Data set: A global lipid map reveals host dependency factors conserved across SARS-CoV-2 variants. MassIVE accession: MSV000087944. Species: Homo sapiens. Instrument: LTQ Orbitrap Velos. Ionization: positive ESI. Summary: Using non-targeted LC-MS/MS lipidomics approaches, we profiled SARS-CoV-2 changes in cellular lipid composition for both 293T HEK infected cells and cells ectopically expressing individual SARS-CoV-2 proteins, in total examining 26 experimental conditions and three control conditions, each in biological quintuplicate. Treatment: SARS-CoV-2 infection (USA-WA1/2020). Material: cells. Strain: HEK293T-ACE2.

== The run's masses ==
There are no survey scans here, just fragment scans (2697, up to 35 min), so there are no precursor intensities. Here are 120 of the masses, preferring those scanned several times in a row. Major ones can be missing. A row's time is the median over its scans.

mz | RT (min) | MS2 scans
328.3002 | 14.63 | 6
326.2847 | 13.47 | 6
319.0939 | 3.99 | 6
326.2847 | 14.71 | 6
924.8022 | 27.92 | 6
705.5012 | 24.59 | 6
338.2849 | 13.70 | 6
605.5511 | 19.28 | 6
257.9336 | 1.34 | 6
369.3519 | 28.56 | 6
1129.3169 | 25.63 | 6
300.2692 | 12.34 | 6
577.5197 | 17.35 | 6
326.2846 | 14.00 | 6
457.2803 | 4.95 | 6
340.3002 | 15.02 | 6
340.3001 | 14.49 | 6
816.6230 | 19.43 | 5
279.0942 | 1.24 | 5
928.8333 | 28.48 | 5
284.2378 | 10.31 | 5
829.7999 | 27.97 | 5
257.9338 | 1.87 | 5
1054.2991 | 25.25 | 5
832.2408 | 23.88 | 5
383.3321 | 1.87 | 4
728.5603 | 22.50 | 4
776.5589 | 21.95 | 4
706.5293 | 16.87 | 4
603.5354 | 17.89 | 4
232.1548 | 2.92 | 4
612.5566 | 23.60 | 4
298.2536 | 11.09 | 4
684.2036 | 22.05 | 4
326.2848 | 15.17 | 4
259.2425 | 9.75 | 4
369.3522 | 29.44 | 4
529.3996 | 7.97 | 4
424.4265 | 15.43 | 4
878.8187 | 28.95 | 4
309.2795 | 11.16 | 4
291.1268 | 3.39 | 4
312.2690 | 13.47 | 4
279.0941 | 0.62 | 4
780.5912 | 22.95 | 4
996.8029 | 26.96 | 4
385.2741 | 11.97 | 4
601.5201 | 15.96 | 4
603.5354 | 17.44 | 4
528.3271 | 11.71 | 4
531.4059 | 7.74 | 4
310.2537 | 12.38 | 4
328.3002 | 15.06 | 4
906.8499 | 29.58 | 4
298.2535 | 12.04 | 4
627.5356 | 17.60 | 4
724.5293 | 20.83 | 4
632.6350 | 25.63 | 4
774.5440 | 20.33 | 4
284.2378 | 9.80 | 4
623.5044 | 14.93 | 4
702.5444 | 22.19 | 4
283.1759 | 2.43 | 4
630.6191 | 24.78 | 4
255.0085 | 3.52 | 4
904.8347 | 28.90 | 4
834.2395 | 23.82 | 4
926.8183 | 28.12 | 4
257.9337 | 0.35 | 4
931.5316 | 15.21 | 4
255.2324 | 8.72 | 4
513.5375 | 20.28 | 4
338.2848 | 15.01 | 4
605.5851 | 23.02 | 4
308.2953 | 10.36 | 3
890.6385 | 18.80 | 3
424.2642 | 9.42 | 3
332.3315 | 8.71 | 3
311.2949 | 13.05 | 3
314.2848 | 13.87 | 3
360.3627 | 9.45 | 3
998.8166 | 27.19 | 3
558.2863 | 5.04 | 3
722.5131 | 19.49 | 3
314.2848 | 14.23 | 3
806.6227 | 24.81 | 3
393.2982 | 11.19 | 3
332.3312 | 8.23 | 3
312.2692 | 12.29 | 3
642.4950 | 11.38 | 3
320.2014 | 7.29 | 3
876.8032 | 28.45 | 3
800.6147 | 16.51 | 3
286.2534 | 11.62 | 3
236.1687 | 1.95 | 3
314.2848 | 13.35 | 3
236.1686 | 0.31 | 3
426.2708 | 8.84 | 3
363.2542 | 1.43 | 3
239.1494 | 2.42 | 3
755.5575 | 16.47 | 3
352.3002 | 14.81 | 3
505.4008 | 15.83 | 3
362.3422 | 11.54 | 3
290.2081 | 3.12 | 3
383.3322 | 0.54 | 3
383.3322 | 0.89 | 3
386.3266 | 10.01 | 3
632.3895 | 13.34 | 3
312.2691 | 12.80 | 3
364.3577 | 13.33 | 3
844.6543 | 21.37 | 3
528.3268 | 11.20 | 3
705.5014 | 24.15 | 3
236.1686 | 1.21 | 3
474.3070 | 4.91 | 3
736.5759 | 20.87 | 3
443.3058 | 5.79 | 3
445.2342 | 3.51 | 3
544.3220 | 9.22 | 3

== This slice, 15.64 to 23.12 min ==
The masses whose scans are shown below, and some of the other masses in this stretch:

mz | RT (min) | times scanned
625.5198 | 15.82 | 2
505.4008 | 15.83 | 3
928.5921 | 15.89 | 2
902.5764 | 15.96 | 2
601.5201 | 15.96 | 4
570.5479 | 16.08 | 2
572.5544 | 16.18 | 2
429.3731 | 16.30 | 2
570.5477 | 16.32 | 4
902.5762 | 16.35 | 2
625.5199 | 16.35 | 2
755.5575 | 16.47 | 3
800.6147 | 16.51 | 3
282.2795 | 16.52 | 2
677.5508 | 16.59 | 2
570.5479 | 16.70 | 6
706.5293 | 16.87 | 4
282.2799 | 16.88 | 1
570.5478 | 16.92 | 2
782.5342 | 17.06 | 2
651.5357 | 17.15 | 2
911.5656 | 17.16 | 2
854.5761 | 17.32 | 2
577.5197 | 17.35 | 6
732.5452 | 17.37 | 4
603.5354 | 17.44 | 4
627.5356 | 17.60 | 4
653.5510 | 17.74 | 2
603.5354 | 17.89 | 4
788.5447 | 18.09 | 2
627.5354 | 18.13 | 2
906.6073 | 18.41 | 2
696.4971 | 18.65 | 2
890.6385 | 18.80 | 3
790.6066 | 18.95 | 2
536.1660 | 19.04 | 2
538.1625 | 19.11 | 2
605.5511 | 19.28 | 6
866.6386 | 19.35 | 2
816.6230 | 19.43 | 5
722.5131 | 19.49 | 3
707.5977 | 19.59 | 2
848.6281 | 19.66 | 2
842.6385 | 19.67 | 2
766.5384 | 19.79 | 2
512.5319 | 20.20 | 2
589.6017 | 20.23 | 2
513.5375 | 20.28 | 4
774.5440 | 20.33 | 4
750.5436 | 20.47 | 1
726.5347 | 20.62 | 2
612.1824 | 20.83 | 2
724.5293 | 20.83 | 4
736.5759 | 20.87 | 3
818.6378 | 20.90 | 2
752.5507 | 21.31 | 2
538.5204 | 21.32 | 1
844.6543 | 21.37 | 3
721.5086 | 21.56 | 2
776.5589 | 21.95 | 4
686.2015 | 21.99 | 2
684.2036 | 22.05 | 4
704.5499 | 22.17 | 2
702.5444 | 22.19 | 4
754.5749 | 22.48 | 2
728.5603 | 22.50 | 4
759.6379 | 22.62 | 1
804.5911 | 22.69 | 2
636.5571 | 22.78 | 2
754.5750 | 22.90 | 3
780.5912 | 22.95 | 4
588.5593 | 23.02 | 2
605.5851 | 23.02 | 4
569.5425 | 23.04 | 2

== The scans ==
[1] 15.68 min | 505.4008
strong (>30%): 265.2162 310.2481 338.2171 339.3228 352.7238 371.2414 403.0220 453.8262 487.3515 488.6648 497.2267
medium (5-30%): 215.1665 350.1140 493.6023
Tentative composition C30H53N2O4+. A better scan would help confirm this. Some main peaks are unassigned, so the spectrum may be mixed.

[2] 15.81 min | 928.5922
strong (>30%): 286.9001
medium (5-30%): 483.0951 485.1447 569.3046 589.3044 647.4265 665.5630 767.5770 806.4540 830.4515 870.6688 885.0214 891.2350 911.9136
Tentative composition C49H87NO13P+. Some main peaks are unassigned, so the spectrum may be mixed.

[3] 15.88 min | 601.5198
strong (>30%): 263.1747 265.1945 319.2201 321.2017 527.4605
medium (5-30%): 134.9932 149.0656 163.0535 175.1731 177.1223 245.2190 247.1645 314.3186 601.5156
Tentative composition C39H69O4+. A better scan would help confirm this. Some main peaks are unassigned, so the spectrum may be mixed.

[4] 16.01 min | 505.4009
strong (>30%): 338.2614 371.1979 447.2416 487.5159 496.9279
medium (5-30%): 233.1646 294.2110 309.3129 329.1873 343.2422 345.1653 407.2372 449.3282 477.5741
Tentative composition C30H53N2O4+. A better scan would help confirm this. Some main peaks are unassigned, so the spectrum may be mixed.

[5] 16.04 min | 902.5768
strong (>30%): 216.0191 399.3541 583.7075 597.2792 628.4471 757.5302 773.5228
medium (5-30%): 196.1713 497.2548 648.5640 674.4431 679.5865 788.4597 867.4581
Tentative composition C47H85NO13P+. A better scan would help confirm this.

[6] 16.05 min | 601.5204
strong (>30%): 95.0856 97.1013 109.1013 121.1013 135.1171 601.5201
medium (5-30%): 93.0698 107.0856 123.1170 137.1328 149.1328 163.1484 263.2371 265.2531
Likely formula C39H70O5 ([M+H-H2O]+, ion C39H69O4+).
Peak assignments:
m/z 93.0698 C7H9+
m/z 95.0856 C7H11+
m/z 97.1013 C7H13+
m/z 107.0856 C8H11+
m/z 109.1013 C8H13+
m/z 121.1013 C9H13+
m/z 123.1170 C9H15+
m/z 135.1171 C10H15+
m/z 137.1328 C10H17+
m/z 149.1328 C11H17+
m/z 163.1484 C12H19+
m/z 263.2371 C18H31O+
m/z 265.2531 C18H33O+
m/z 601.5201 precursor

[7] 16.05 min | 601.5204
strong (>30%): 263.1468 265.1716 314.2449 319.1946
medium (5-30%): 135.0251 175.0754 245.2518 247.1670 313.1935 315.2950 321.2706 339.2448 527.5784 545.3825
Tentative composition C39H69O4+. A better scan would help confirm this. Some main peaks are unassigned, so the spectrum may be mixed.

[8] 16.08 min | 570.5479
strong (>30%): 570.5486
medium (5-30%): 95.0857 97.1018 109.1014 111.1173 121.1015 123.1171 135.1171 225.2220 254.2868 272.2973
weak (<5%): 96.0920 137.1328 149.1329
Low-mass fragments fit 149.1329 C11H17+, 137.1328 C10H17+, 135.1171 C10H15+, 123.1171 C9H15+, 121.1015 C9H13+, 111.1173 C8H15+, 109.1014 C8H13+, 97.1018 C7H13+, 95.0857 C7H11+. Formula: undetermined. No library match.

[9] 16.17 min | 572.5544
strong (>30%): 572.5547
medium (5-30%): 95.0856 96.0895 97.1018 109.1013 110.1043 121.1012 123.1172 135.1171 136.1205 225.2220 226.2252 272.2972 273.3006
Low-mass fragments fit 135.1171 C10H15+, 123.1172 C9H15+, 121.1012 C9H13+, 109.1013 C8H13+, 97.1018 C7H13+, 95.0856 C7H11+. Formula: undetermined. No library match.

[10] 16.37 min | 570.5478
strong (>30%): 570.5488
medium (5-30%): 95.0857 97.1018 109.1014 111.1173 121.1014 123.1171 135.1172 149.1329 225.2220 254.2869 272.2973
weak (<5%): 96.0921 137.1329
Tentative composition C35H72NO4+. A better scan would help confirm this.
Peak assignments:
m/z 95.0857 C7H11+
m/z 97.1018 C7H13+
m/z 109.1014 C8H13+
m/z 111.1173 C8H15+
m/z 121.1014 C9H13+
m/z 123.1171 C9H15+
m/z 135.1172 C10H15+
m/z 137.1329 C10H17+
m/z 149.1329 C11H17+
m/z 225.2220 C15H29O+
m/z 570.5488 precursor

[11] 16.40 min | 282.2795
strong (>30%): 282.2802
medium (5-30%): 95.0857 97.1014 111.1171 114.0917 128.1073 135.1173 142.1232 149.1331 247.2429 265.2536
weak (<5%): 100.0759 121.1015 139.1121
Tentatively the lipid FA 18:1 amide (C18H35NO, [M+H]+).
Peak assignments:
m/z 95.0857 C7H11+ (C11H25NO lost)
m/z 97.1014 C7H13+ (C11H23NO lost)
m/z 100.0759 C5H10NO+ (C13H26 lost)
m/z 111.1171 C8H15+ (C10H21NO lost)
m/z 114.0917 C6H12NO+ (C12H24 lost)
m/z 121.1015 C9H13+
m/z 128.1073 C7H14NO+ (C11H22 lost)
m/z 135.1173 C10H15+
m/z 139.1121 C9H15O+ (C9H21N lost)
m/z 142.1232 C8H16NO+ (C10H20 lost)
m/z 149.1331 C11H17+
m/z 247.2429 C18H31+ (H2O + NH3 lost)
m/z 265.2536 C18H33O+ (NH3 lost)
m/z 282.2802 precursor

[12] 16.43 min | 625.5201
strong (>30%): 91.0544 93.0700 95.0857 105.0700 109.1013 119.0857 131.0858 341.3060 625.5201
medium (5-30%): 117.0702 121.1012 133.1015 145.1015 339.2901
Tentative composition C41H69O4+.
Peak assignments:
m/z 91.0544 C7H7+
m/z 93.0700 C7H9+
m/z 95.0857 C7H11+
m/z 105.0700 C8H9+
m/z 109.1013 C8H13+
m/z 117.0702 C9H9+
m/z 119.0857 C9H11+
m/z 121.1012 C9H13+
m/z 131.0858 C10H11+
m/z 133.1015 C10H13+
m/z 145.1015 C11H13+
m/z 339.2901 C21H39O3+
m/z 341.3060 C21H41O3+
m/z 625.5201 precursor

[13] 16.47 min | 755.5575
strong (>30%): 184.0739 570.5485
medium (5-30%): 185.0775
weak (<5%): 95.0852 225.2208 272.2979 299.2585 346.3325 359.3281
Ranked ion formulas (unconfirmed): C45H75N2O7+ 0.32. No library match.

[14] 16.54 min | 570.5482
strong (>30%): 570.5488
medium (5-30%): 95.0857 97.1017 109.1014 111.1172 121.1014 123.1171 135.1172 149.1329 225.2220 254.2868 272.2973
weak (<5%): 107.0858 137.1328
Tentative composition C35H72NO4+. A better scan would help confirm this.
Peak assignments:
m/z 95.0857 C7H11+
m/z 97.1017 C7H13+
m/z 107.0858 C8H11+
m/z 109.1014 C8H13+
m/z 111.1172 C8H15+
m/z 121.1014 C9H13+
m/z 123.1171 C9H15+
m/z 135.1172 C10H15+
m/z 137.1328 C10H17+
m/z 149.1329 C11H17+
m/z 225.2220 C15H29O+
m/z 570.5488 precursor

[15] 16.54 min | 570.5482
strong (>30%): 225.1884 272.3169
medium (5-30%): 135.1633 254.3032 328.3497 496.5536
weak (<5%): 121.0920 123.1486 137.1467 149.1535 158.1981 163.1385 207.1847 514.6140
Tentative composition C35H72NO4+. A better scan would help confirm this. Some main peaks are unassigned, so the spectrum may be mixed.

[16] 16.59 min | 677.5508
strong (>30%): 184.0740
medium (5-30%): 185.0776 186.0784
Reads as inorganic or metal-containing ion. A better scan would help confirm this.

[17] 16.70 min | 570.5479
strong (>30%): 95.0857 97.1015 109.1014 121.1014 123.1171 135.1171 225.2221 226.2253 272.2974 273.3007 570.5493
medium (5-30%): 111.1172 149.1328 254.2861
Tentative composition C35H72NO4+. A better scan would help confirm this.
Peak assignments:
m/z 95.0857 C7H11+
m/z 97.1015 C7H13+
m/z 109.1014 C8H13+
m/z 111.1172 C8H15+
m/z 121.1014 C9H13+
m/z 123.1171 C9H15+
m/z 135.1171 C10H15+
m/z 149.1328 C11H17+
m/z 225.2221 C15H29O+
m/z 570.5493 precursor

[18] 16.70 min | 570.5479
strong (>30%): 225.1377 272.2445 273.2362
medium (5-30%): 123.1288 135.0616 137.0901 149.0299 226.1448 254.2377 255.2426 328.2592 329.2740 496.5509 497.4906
Tentative composition C35H72NO4+. A better scan would help confirm this. Some main peaks are unassigned, so the spectrum may be mixed.

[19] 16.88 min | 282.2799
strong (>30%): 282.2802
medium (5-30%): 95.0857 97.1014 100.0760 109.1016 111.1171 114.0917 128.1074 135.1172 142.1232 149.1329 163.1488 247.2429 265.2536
Tentatively the lipid FA 18:1 amide (C18H35NO, [M+H]+).
Peak assignments:
m/z 95.0857 C7H11+ (C11H25NO lost)
m/z 97.1014 C7H13+ (C11H23NO lost)
m/z 100.0760 C5H10NO+ (C13H26 lost)
m/z 109.1016 C8H13+ (C10H23NO lost)
m/z 111.1171 C8H15+ (C10H21NO lost)
m/z 114.0917 C6H12NO+ (C12H24 lost)
m/z 128.1074 C7H14NO+ (C11H22 lost)
m/z 135.1172 C10H15+
m/z 142.1232 C8H16NO+ (C10H20 lost)
m/z 149.1329 C11H17+
m/z 247.2429 C18H31+ (H2O + NH3 lost)
m/z 265.2536 C18H33O+ (NH3 lost)
m/z 282.2802 precursor

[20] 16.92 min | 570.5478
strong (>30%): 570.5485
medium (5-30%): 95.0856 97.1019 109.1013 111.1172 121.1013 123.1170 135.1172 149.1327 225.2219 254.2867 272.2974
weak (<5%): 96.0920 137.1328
Low-mass fragments fit 149.1327 C11H17+, 137.1328 C10H17+, 135.1172 C10H15+, 123.1170 C9H15+, 121.1013 C9H13+, 111.1172 C8H15+, 109.1013 C8H13+, 97.1019 C7H13+, 95.0856 C7H11+. Ranked ion formulas (unconfirmed): C35H72NO4+ 0.37. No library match.

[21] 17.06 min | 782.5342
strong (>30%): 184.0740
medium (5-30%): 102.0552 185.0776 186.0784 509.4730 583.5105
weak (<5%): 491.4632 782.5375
Tentative composition C43H77NO9P+.
Peak assignments:
m/z 102.0552 C4H8NO2+
m/z 184.0740 C5H15NO4P+
m/z 509.4730 C36H61O+
m/z 583.5105 C39H67O3+ (C4H10NO6P lost)
m/z 782.5375 precursor

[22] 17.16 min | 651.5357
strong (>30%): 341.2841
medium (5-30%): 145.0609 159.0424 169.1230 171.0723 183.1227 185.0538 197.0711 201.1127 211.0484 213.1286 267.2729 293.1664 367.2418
Tentative composition C43H71O4+.
Peak assignments:
m/z 169.1230 C10H17O2+
m/z 201.1127 C10H17O4+
m/z 213.1286 C15H17O+
m/z 341.2841 C24H37O+

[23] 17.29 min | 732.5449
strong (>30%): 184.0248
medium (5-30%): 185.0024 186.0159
Ranked ion formulas (unconfirmed): C40H80NO6P2+ 0.13. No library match.

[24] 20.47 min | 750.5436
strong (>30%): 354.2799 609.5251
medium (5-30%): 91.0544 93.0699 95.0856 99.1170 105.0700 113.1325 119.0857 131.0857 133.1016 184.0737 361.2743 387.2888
Ion formula C43H77NO7P+; adduct and structure open. Likely class: Glycerophospholipids.
Peak assignments:
m/z 91.0544 C7H7+
m/z 93.0699 C7H9+
m/z 95.0856 C7H11+
m/z 99.1170 C7H15+
m/z 105.0700 C8H9+
m/z 113.1325 C8H17+
m/z 119.0857 C9H11+
m/z 131.0857 C10H11+
m/z 133.1016 C10H13+
m/z 184.0737 C5H15NO4P+
m/z 354.2799 C24H36NO+
m/z 361.2743 C23H37O3+
m/z 387.2888 C25H39O3+
m/z 609.5251 C41H69O3+ (C2H8NO4P lost)

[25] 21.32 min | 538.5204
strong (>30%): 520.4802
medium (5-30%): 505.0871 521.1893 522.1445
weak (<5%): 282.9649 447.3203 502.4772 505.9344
Tentative composition C34H68NO3+.

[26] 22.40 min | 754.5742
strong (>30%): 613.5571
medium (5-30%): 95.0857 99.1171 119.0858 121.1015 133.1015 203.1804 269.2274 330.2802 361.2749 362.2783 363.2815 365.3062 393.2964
Likely formula C43H80NO7P ([M+H]+, ion C43H81NO7P+). A better scan would help confirm this.
Peak assignments:
m/z 95.0857 C7H11+
m/z 99.1171 C7H15+
m/z 119.0858 C9H11+
m/z 121.1015 C9H13+
m/z 133.1015 C10H13+
m/z 203.1804 C15H23+
m/z 269.2274 C20H29+
m/z 330.2802 C22H36NO+
m/z 361.2749 C23H37O3+
m/z 365.3062 C23H41O3+
m/z 613.5571 C41H73O3+ (C2H8NO4P lost)

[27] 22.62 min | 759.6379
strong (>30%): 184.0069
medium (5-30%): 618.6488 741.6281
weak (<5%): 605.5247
Tentative composition C43H88N2O6P+.

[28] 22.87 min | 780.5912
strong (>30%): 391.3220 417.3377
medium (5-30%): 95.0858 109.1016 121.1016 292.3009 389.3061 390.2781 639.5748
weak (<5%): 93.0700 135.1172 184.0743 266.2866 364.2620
Likely formula C45H82NO7P ([M+H]+, ion C45H83NO7P+). Likely class: Glycerophospholipids.
Peak assignments:
m/z 93.0700 C7H9+
m/z 95.0858 C7H11+
m/z 109.1016 C8H13+
m/z 121.1016 C9H13+
m/z 135.1172 C10H15+
m/z 184.0743 C5H15NO4P+
m/z 292.3009 C20H38N+
m/z 364.2620 C18H39NO4P+
m/z 389.3061 C25H41O3+
m/z 390.2781 C20H41NO4P+
m/z 391.3220 C25H43O3+
m/z 417.3377 C27H45O3+

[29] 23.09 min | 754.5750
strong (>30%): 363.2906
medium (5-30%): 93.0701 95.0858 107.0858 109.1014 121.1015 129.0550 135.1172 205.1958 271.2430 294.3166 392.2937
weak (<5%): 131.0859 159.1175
Ion formula C43H81NO7P+; adduct and structure open. Likely class: Glycerophospholipids.
Peak assignments:
m/z 93.0701 C7H9+
m/z 95.0858 C7H11+
m/z 107.0858 C8H11+
m/z 109.1014 C8H13+
m/z 121.1015 C9H13+
m/z 129.0550 C6H9O3+
m/z 135.1172 C10H15+
m/z 159.1175 C12H15+
m/z 205.1958 C15H25+
m/z 271.2430 C20H31+
m/z 294.3166 C20H40N+
m/z 363.2906 C23H39O3+
m/z 392.2937 C20H43NO4P+

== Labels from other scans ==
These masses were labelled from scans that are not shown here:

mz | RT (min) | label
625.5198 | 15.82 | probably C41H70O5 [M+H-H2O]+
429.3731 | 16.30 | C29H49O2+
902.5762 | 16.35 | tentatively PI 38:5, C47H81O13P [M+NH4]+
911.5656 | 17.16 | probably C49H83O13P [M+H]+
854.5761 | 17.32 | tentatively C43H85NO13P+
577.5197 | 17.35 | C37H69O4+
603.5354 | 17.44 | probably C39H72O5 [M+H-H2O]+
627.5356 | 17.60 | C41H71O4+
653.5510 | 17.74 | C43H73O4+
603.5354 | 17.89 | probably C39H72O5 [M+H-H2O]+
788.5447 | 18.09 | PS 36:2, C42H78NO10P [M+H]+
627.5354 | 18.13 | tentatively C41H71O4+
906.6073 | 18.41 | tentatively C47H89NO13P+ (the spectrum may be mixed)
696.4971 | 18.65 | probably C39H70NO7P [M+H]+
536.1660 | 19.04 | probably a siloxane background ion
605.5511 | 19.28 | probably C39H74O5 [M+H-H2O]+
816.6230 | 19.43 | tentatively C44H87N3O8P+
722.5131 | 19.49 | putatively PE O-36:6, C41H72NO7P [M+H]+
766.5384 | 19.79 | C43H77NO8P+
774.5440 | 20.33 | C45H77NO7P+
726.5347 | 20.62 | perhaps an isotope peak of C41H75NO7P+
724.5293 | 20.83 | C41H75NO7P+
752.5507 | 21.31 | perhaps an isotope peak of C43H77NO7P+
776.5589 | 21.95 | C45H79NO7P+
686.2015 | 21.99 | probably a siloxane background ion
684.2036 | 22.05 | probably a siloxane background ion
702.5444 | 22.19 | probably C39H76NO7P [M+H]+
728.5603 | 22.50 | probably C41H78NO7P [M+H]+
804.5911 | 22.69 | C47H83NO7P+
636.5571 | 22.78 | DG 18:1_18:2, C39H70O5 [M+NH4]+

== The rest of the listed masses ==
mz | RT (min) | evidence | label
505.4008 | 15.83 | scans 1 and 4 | tentatively C30H53N2O4+ (the spectrum may be mixed)
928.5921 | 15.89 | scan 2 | tentatively C49H87NO13P+ (the spectrum may be mixed)
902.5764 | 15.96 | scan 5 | tentatively C47H85NO13P+
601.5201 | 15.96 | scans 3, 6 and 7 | probably C39H70O5 [M+H-H2O]+
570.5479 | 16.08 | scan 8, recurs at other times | not assigned (perhaps background, or a peak's tail)
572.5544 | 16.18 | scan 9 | not assigned
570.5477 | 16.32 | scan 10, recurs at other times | tentatively C35H72NO4+ (perhaps background, or a peak's tail)
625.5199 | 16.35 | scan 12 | tentatively C41H69O4+
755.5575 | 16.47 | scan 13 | not assigned
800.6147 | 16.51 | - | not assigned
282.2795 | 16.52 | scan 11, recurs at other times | tentatively FA 18:1 amide, C18H35NO [M+H]+, usually a lab contaminant (perhaps background, or a peak's tail)
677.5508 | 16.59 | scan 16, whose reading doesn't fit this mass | not assigned
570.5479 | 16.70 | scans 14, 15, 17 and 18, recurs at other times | tentatively C35H72NO4+ (perhaps background, or a peak's tail)
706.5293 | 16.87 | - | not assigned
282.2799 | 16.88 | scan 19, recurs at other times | tentatively FA 18:1 amide, C18H35NO [M+H]+, usually a lab contaminant (perhaps background, or a peak's tail)
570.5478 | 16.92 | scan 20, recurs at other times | not assigned (perhaps background, or a peak's tail)
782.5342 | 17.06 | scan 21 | tentatively C43H77NO9P+
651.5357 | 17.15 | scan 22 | tentatively C43H71O4+
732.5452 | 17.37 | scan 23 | not assigned
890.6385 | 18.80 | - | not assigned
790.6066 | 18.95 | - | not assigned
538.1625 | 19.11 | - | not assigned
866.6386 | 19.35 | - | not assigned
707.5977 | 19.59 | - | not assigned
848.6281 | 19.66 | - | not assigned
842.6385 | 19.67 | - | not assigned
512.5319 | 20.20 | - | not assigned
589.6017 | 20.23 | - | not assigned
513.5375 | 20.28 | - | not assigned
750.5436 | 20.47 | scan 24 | C43H77NO7P+
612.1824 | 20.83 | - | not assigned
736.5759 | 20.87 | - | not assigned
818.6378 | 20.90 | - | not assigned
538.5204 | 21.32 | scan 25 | tentatively C34H68NO3+
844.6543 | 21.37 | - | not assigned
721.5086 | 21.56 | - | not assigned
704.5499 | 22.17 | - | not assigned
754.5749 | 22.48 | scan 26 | probably C43H80NO7P [M+H]+
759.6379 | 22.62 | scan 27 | tentatively C43H88N2O6P+
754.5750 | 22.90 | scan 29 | C43H81NO7P+
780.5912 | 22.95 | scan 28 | probably C45H82NO7P [M+H]+
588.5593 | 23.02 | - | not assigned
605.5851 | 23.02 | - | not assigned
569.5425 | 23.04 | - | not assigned